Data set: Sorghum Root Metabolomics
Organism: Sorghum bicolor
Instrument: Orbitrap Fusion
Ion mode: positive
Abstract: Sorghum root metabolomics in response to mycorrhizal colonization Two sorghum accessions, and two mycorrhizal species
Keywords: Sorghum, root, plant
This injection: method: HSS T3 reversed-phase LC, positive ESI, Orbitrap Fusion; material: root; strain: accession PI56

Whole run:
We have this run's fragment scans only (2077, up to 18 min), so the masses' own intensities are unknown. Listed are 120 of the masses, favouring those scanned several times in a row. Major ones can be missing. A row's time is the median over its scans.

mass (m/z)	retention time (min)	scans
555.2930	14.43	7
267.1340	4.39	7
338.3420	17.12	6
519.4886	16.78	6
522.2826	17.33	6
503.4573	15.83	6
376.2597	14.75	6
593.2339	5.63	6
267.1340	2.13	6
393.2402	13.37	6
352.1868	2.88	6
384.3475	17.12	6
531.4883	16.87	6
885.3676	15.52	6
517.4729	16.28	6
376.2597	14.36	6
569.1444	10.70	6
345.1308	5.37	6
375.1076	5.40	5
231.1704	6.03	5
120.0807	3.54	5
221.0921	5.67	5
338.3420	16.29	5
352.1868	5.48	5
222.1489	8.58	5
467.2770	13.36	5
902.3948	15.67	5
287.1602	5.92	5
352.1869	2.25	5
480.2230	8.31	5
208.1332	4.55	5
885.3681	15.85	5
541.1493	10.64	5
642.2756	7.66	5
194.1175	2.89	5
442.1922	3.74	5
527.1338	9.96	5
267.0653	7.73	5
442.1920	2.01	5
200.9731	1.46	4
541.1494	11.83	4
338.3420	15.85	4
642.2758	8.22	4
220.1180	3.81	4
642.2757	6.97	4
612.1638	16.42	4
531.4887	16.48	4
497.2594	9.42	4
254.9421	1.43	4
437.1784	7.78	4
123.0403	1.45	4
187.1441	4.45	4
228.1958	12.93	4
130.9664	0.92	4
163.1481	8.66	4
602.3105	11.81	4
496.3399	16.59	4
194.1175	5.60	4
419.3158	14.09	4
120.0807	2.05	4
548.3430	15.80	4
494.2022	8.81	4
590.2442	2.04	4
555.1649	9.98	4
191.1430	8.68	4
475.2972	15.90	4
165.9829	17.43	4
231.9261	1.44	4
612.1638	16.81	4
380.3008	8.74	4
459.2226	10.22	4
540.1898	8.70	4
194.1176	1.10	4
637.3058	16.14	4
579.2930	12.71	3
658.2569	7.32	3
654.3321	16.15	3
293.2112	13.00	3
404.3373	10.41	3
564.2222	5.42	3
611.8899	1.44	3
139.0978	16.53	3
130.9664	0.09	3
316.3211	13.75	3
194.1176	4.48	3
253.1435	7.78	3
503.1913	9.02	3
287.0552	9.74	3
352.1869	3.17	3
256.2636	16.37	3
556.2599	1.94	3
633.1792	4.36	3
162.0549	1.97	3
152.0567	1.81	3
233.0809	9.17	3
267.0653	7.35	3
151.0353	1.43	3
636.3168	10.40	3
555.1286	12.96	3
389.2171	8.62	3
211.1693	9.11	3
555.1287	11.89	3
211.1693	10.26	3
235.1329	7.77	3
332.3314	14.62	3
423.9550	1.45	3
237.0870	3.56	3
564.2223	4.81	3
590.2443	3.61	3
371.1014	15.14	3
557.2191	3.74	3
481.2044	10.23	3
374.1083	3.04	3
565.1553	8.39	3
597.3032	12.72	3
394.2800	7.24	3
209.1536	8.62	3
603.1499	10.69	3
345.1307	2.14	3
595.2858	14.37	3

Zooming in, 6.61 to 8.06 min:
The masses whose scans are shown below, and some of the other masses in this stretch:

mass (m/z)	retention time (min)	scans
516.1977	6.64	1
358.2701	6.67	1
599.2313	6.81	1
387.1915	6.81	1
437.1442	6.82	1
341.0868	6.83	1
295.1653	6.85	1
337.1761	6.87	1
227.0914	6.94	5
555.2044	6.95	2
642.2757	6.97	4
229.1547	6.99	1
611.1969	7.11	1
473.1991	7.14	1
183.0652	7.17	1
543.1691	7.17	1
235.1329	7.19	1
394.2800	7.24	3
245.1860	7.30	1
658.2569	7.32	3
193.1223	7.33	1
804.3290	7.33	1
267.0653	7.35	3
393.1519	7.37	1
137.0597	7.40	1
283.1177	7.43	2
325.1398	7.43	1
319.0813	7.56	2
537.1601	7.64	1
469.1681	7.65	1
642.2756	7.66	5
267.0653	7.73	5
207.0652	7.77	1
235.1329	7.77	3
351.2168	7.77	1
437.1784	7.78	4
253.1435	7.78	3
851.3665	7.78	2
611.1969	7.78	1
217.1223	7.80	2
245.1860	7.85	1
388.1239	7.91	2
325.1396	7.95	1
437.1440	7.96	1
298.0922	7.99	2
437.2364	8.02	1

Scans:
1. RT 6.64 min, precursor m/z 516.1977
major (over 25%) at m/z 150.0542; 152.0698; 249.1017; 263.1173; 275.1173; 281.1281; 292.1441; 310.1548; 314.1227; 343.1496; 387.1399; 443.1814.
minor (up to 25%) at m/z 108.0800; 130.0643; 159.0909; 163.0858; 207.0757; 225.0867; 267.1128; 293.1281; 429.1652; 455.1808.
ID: Likely formula C25H29N3O9 ([M+H]+, ion C25H30N3O9+).
Ranked candidates for C25H29N3O9 [M+H]+: Cc1ncc(COC2OC(CO)C(O)C(O)C2O)c(C2NC(C(=O)O)Cc3c2[nH]c2ccccc32)c1O (in silico) 21% | other 79%
Fragment ions: m/z 108.0800 C7H10N+ | m/z 130.0643 C9H8N+ | m/z 150.0542 C8H8NO2+ | m/z 152.0698 C8H10NO2+ | m/z 159.0909 C10H11N2+ | m/z 163.0858 C9H11N2O+ | m/z 207.0757 C10H11N2O3+ | m/z 225.0867 C10H13N2O4+ | m/z 249.1017 C16H13N2O+ | m/z 263.1173 C17H15N2O+ | m/z 275.1173 C18H15N2O+ | m/z 281.1281 C17H17N2O2+ | m/z 292.1441 C20H20O2+• | m/z 310.1548 C20H22O3+• | m/z 314.1227 C14H20NO7+ | m/z 387.1399 C19H21N3O6+•

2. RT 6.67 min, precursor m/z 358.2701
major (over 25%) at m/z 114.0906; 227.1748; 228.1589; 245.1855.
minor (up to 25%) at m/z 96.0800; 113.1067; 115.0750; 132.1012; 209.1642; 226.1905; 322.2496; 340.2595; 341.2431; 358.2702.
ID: [M+H]+ of C18H35N3O4, probably 6-[6-(6-aminohexanoylamino)hexanoylamino]hexanoic acid, NCCCCCC(=O)NCCCCCC(=O)NCCCCCC(=O)O.
Ranked candidates for C18H35N3O4 [M+H]+: 6-[6-(6-aminohexanoylamino)hexanoylamino]hexanoic acid, NCCCCCC(=O)NCCCCCC(=O)NCCCCCC(=O)O 71% | other 29%
Fragment ions: m/z 96.0800 C6H10N+ | m/z 114.0906 C6H12NO+ (piece *C(=O)CCCCCN) | m/z 132.1012 C6H14NO2+ (piece *NCCCCCC(=O)O) | m/z 209.1642 C12H21N2O+ loss of C6H15NO3 | m/z 227.1748 C12H23N2O2+ (piece *C(=O)CCCCCNC(=O)CCCCCN) | m/z 228.1589 C12H22NO3+ (piece *CCCCCC(=O)NCCCCCC(=O)O) | m/z 245.1855 C12H25N2O3+ (piece *NCCCCCC(=O)NCCCCCC(=O)O) | m/z 358.2702 C18H36N3O4+ precursor

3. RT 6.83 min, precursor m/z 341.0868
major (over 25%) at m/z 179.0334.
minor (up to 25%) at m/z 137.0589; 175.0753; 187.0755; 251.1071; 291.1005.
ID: Likely formula C15H16O9 ([M+H]+, ion C15H17O9+).
Fragment ions: m/z 137.0589 C8H9O2+ | m/z 175.0753 C11H11O2+ loss of C4H6O7 | m/z 179.0334 C9H7O4+ loss of C6H10O5 | m/z 187.0755 C12H11O2+ loss of C3H6O7

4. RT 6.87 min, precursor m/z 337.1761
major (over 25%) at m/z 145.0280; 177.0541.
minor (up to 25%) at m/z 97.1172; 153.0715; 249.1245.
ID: Best ion formula, uncertain: C17H25N2O5+.
Fragment ions: m/z 145.0280 C9H5O2+ loss of C8H20N2O3 | m/z 177.0541 C10H9O3+ loss of C7H16N2O2

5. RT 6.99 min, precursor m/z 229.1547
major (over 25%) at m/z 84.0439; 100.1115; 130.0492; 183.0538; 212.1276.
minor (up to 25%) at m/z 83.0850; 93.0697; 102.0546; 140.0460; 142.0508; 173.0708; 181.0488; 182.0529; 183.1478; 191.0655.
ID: Likely formula C11H20N2O3 ([M+H]+, ion C11H21N2O3+). Likely class: Carboxylic acids and derivatives.
Ranked candidates for C11H20N2O3 [M+H]+: 2-amino-5-(cyclohexylamino)-5-oxopentanoic acid, NC(CCC(=O)NC1CCCCC1)C(=O)O 21% | other 79%
Fragment ions: m/z 83.0850 C6H11+ loss of C5H10N2O3 | m/z 84.0439 C4H6NO+ loss of C7H15NO2 | m/z 93.0697 C7H9+ loss of C4H12N2O3 | m/z 100.1115 C6H14N+ loss of C5H7NO3 | m/z 102.0546 C4H8NO2+ loss of C7H13NO | m/z 130.0492 C5H8NO3+ loss of C6H13N | m/z 183.1478 C10H19N2O+ loss of CH2O2 | m/z 212.1276 C11H18NO3+ loss of NH3

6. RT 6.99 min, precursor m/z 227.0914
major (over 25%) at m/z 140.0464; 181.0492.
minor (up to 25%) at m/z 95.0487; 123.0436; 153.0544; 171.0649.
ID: Tentatively COc1cc(C(=O)CCO)cc(OC)c1O or a related isomer (C11H14O5, [M+H]+). Likely class: Organooxygen compounds.
Ranked candidates for C11H14O5 [M+H]+: COc1cc(C(=O)CCO)cc(OC)c1O 33% | 3-hydroxy-1-(3-hydroxy-4,5-dimethoxyphenyl)propan-1-one, COc1cc(C(=O)CCO)cc(O)c1OC 4% | other 63%
Fragment ions: m/z 95.0487 C6H7O+ loss of C5H8O4 | m/z 140.0464 C7H8O3+• | m/z 171.0649 C8H11O4+ loss of C3H4O | m/z 181.0492 C9H9O4+ loss of C2H6O

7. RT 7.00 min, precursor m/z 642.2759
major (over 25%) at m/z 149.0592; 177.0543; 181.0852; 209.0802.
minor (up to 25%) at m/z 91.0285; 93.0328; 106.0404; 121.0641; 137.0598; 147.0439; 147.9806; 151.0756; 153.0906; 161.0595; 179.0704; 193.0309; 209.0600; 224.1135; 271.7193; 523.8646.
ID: Likely formula C30H40O14 ([M+NH4]+, ion C30H44NO14+).
Fragment ions: m/z 93.0328 C6H5O+ | m/z 121.0641 C8H9O+ | m/z 137.0598 C8H9O2+ | m/z 147.0439 C9H7O2+ | m/z 149.0592 C9H9O2+ | m/z 151.0756 C9H11O2+ | m/z 153.0906 C9H13O2+ | m/z 161.0595 C10H9O2+ | m/z 177.0543 C10H9O3+ | m/z 179.0704 C10H11O3+ | m/z 181.0852 C10H13O3+ | m/z 209.0802 C11H13O4+

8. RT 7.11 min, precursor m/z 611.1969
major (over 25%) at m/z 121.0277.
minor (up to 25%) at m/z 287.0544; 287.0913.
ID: Ion formula C28H35O15+; adduct and structure open.
Fragment ions: m/z 121.0277 C7H5O2+ | m/z 287.0544 C15H11O6+

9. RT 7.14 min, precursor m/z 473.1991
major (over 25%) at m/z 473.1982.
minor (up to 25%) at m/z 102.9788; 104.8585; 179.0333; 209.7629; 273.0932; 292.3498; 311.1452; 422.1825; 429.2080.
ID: Likely formula C20H34O11 ([M+Na]+, ion C20H34NaO11+).
Fragment ions: m/z 102.9788 C4NaO2+ | m/z 179.0333 C9H7O4+ | m/z 273.0932 C10H18NaO7+ | m/z 311.1452 C14H24NaO6+ loss of C6H10O5 | m/z 429.2080 C19H34NaO9+ loss of CO2 | m/z 473.1982 C20H34NaO11+ precursor

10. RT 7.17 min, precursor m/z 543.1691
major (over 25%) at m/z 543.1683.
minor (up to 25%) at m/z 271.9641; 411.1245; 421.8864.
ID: Best ion formula, uncertain: C22H32NaO14+.
Fragment ions: m/z 411.1245 C17H24NaO10+ loss of C5H8O4 | m/z 543.1683 C22H32NaO14+ precursor

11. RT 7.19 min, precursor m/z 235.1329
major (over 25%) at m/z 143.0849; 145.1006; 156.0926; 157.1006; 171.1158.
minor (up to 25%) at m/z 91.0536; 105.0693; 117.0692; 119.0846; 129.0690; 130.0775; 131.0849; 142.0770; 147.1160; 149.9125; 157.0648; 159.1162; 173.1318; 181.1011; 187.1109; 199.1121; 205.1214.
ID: Likely formula C14H18O3 ([M+H]+, ion C14H19O3+).
Ranked candidates for C14H18O3 [M+H]+: Pterosin G, Cc1cc2c(c(C)c1CCO)C(=O)C(CO)C2 7% | CC1=CC2CC(C)(C)C(O)C2C2=C1COC2=O 4% | other 89%
Fragment ions: m/z 91.0536 C7H7+ loss of C7H12O3 | m/z 105.0693 C8H9+ loss of C6H10O3 | m/z 117.0692 C9H9+ loss of C5H10O3 | m/z 119.0846 C9H11+ loss of C5H8O3 | m/z 129.0690 C10H9+ loss of C4H10O3 | m/z 130.0775 C10H10+• | m/z 131.0849 C10H11+ loss of C4H8O3 | m/z 142.0770 C11H10+• | m/z 143.0849 C11H11+ loss of C3H8O3 | m/z 145.1006 C11H13+ loss of C3H6O3 | m/z 147.1160 C11H15+ loss of C3H4O3 | m/z 156.0926 C12H12+• | m/z 157.0648 C11H9O+ | m/z 157.1006 C12H13+ loss of C2H6O3 | m/z 159.1162 C12H15+ loss of C2H4O3 | m/z 171.1158 C13H15+ loss of CH2O2 + H2O | m/z 173.1318 C13H17+ loss of CH2O3 | m/z 181.1011 C14H13+ loss of 3 H2O | m/z 187.1109 C13H15O+ loss of CH4O2 | m/z 205.1214 C13H17O2+ loss of CH2O

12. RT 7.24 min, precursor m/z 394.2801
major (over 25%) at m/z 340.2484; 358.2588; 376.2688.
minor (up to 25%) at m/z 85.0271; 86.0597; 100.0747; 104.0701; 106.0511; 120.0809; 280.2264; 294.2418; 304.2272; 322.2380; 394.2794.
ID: Likely formula C19H39NO7 ([M+H]+, ion C19H40NO7+).

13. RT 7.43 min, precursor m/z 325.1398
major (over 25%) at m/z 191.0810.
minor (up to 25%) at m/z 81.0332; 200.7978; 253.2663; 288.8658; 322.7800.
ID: Best ion formula, uncertain: C15H21N2O6+.
Ranked candidates for C15H20N2O6 [M+H]+: Quinoxalinedione + 2Methyl +, Cc1cc2[nH]c(=O)c(=O)n(CC(O)C(O)C(O)CO)c2cc1C 49% | other 51%
Fragment ions: m/z 81.0332 C5H5O+ | m/z 191.0810 C10H11N2O2+ loss of C5H10O4

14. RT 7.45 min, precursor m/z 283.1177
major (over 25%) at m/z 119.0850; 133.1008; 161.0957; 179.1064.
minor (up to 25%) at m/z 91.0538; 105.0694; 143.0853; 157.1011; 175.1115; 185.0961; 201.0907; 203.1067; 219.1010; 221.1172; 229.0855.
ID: Ion formula C14H19O6+; adduct and structure open.
Fragment ions: m/z 91.0538 C7H7+ loss of C7H12O6 | m/z 105.0694 C8H9+ loss of C6H10O6 | m/z 119.0850 C9H11+ loss of C5H8O6 | m/z 133.1008 C10H13+ loss of C4H6O6 | m/z 143.0853 C11H11+ loss of C3H8O6 | m/z 157.1011 C12H13+ loss of C2H6O6 | m/z 161.0957 C11H13O+ loss of C3H6O5 | m/z 175.1115 C12H15O+ loss of C2H4O5 | m/z 179.1064 C11H15O2+ loss of C3H4O4 | m/z 201.0907 C13H13O2+ | m/z 203.1067 C13H15O2+ loss of CH4O4 | m/z 221.1172 C13H17O3+ loss of CH2O3

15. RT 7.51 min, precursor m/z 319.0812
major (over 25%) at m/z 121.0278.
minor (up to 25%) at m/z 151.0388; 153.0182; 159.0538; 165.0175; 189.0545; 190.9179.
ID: Likely formula C16H14O7 ([M+H]+, ion C16H15O7+).
Fragment ions: m/z 121.0278 C7H5O2+ loss of C9H10O5 | m/z 151.0388 C8H7O3+ loss of C8H8O4 | m/z 153.0182 C7H5O4+ loss of C9H10O3 | m/z 165.0175 C8H5O4+ loss of C8H10O3 | m/z 189.0545 C11H9O3+ loss of C5H6O4

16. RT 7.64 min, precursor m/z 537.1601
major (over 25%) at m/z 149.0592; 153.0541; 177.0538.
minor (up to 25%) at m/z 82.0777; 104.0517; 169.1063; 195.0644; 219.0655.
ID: Ion formula C25H29O13+; adduct and structure open.
Fragment ions: m/z 149.0592 C9H9O2+ | m/z 153.0541 C8H9O3+ | m/z 177.0538 C10H9O3+ | m/z 195.0644 C10H11O4+

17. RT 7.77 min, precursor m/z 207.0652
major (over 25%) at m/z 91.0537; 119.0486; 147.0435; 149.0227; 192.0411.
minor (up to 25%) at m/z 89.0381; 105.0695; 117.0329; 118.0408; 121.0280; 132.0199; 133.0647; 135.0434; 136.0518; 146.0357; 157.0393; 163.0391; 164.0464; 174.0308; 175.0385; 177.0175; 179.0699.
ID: C11H12O5, seen as [M+H-H2O]+. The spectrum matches Sinapic acid, COc1cc(C=CC(=O)O)cc(OC)c1O (MSI level 2). Class: Phenylpropanoids and polyketides > Cinnamic acids and derivatives.
Fragment ions: m/z 89.0381 C7H5+ loss of C4H6O4 | m/z 91.0537 C7H7+ benzyl/tropylium | m/z 117.0329 C8H5O+ loss of C3H6O3 | m/z 118.0408 C8H6O+• | m/z 119.0486 C8H7O+ loss of C3H4O3 | m/z 121.0280 C7H5O2+ loss of C4H6O2 | m/z 135.0434 C8H7O2+ loss of C3H4O2 | m/z 147.0435 C9H7O2+ coumaroyl acylium | m/z 149.0227 C8H5O3+ loss of C3H6O | m/z 163.0391 C9H7O3+ caffeoyl acylium | m/z 164.0464 C9H8O3+• | m/z 175.0385 C10H7O3+ loss of CH4O | m/z 177.0175 C9H5O4+ loss of C2H6 | m/z 179.0699 C10H11O3+ loss of CO | m/z 192.0411 C10H8O4+•

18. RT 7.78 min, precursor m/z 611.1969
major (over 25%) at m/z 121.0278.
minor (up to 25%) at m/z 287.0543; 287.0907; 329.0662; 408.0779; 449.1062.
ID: Ion formula C28H35O15+; adduct and structure open.
Fragment ions: m/z 121.0278 C7H5O2+ | m/z 287.0543 C15H11O6+ | m/z 287.0907 C16H15O5+ | m/z 449.1062 C21H21O11+ loss of C7H14O4

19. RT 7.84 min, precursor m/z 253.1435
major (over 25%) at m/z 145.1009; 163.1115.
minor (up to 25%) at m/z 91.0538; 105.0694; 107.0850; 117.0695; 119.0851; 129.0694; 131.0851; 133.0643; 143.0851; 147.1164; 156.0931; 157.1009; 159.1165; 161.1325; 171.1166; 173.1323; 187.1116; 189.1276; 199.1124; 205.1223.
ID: Likely formula C14H20O4 ([M+H]+, ion C14H21O4+).
Fragment ions: m/z 91.0538 C7H7+ loss of C7H14O4 | m/z 105.0694 C8H9+ loss of C6H12O4 | m/z 117.0695 C9H9+ loss of C5H12O4 | m/z 119.0851 C9H11+ loss of C5H10O4 | m/z 129.0694 C10H9+ | m/z 131.0851 C10H11+ loss of C4H10O4 | m/z 143.0851 C11H11+ | m/z 145.1009 C11H13+ loss of C3H8O4 | m/z 147.1164 C11H15+ loss of C3H6O4 | m/z 157.1009 C12H13+ | m/z 159.1165 C12H15+ loss of C2H6O4 | m/z 163.1115 C11H15O+ loss of C3H6O3 | m/z 171.1166 C13H15+ | m/z 173.1323 C13H17+ loss of CH4O4 | m/z 187.1116 C13H15O+ | m/z 205.1223 C13H17O2+ loss of CH4O2

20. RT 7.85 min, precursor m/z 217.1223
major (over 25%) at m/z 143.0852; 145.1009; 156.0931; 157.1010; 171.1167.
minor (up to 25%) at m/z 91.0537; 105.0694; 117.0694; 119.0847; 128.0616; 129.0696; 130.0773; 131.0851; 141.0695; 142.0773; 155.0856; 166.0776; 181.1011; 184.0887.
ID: Elutes with scan 19, and the two masses fit one molecule, C14H20O4, as [M+H]+ there and [M+H-2H2O]+ here. That would make the ion C14H17O2+.
Fragment ions: m/z 91.0537 C7H7+ loss of C7H10O2 | m/z 105.0694 C8H9+ loss of C6H8O2 | m/z 117.0694 C9H9+ loss of C5H8O2 | m/z 129.0696 C10H9+ loss of C4H8O2 | m/z 130.0773 C10H10+• | m/z 131.0851 C10H11+ loss of C4H6O2 | m/z 141.0695 C11H9+ loss of C3H8O2 | m/z 142.0773 C11H10+• | m/z 143.0852 C11H11+ loss of C3H6O2 | m/z 145.1009 C11H13+ loss of C3H4O2 | m/z 155.0856 C12H11+ loss of C2H6O2 | m/z 156.0931 C12H12+• | m/z 157.1010 C12H13+ loss of C2H4O2 | m/z 171.1167 C13H15+ loss of CH2O2 | m/z 181.1011 C14H13+ loss of 2 H2O

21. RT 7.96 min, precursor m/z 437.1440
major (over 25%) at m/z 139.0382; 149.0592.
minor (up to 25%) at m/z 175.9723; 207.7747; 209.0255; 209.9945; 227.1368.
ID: Ion formula C21H25O10+; adduct and structure open. Likely class: Flavonoids.
Ranked candidates for C21H24O10 [M+H]+: epiafzelechin 3-o-beta-d-allopyranoside, OCC1OC(OC2Cc3c(O)cc(O)cc3OC2c2ccc(O)cc2)C(O)C(O)C1O 8% | OCC1OC(Oc2cc(O)c3c(c2)OC(c2ccc(O)cc2)C(O)C3)C(O)C(O)C1O 5% | other 87%
Fragment ions: m/z 139.0382 C7H7O3+ | m/z 149.0592 C9H9O2+

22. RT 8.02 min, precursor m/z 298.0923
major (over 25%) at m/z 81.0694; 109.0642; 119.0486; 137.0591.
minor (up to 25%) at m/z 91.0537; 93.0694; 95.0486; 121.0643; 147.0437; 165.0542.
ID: Ion formula C13H16NO7+; adduct and structure open. Likely class: Carboxylic acids and derivatives.
Fragment ions: m/z 81.0694 C6H9+ | m/z 91.0537 C7H7+ | m/z 93.0694 C7H9+ | m/z 95.0486 C6H7O+ | m/z 109.0642 C7H9O+ loss of C6H7NO6 | m/z 119.0486 C8H7O+ loss of C5H9NO6 | m/z 121.0643 C8H9O+ loss of C5H7NO6 | m/z 137.0591 C8H9O2+ loss of C5H7NO5 | m/z 147.0437 C9H7O2+ loss of C4H9NO5 | m/z 165.0542 C9H9O3+ loss of C4H7NO4

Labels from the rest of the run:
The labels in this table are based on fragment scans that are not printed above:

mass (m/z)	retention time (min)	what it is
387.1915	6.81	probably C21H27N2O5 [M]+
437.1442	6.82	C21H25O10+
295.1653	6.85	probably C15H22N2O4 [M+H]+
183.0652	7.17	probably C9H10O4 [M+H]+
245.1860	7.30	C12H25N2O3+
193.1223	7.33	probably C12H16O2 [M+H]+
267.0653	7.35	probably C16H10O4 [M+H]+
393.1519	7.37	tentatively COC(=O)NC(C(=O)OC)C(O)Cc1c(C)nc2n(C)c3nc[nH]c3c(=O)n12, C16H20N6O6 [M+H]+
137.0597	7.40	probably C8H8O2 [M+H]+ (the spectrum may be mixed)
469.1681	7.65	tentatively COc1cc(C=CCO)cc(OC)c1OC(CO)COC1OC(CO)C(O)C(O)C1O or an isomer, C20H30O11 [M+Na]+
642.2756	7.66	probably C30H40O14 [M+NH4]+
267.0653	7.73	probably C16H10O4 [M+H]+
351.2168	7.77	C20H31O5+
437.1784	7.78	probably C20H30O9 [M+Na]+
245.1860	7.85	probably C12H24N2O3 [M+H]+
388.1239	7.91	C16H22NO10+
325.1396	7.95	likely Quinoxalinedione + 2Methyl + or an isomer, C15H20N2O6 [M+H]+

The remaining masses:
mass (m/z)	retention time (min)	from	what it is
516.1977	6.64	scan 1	probably C25H29N3O9 [M+H]+
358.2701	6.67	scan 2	likely 6-[6-(6-aminohexanoylamino)hexanoylamino]hexanoic acid, C18H35N3O4 [M+H]+, usually a lab contaminant
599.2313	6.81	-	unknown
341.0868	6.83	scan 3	probably C15H16O9 [M+H]+
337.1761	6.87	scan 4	tentatively C17H25N2O5+
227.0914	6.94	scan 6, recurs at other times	tentatively COc1cc(C(=O)CCO)cc(OC)c1O or an isomer, C11H14O5 [M+H]+ (perhaps background, or a peak's tail)
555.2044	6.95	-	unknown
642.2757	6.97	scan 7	probably C30H40O14 [M+NH4]+
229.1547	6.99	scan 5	probably C11H20N2O3 [M+H]+
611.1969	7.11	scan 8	C28H35O15+
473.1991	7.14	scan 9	probably C20H34O11 [M+Na]+
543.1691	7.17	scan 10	tentatively C22H32NaO14+
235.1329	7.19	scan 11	probably C14H18O3 [M+H]+
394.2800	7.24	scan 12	probably C19H39NO7 [M+H]+
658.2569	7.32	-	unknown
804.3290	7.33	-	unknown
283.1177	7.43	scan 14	C14H19O6+
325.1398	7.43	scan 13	tentatively C15H21N2O6+
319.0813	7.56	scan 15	probably C16H14O7 [M+H]+
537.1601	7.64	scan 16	C25H29O13+
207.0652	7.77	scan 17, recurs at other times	putatively Sinapic acid, C11H12O5 [M+H-H2O]+ (perhaps background, or a peak's tail)
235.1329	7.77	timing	probably [M+H-H2O]+ of the molecule that gives 253.1435 (C14H20O4)
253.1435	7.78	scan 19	probably C14H20O4 [M+H]+
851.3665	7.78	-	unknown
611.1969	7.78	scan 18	C28H35O15+
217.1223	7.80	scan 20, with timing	probably [M+H-2H2O]+ of the molecule that gives 253.1435 (C14H20O4)
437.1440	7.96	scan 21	C21H25O10+
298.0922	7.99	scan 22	C13H16NO7+
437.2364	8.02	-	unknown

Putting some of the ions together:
- At 7.78 min, 3 masses probably come from one molecule, C14H20O4: 253.1435 [M+H]+, 235.1329 [M+H-H2O]+ and 217.1223 [M+H-2H2O]+.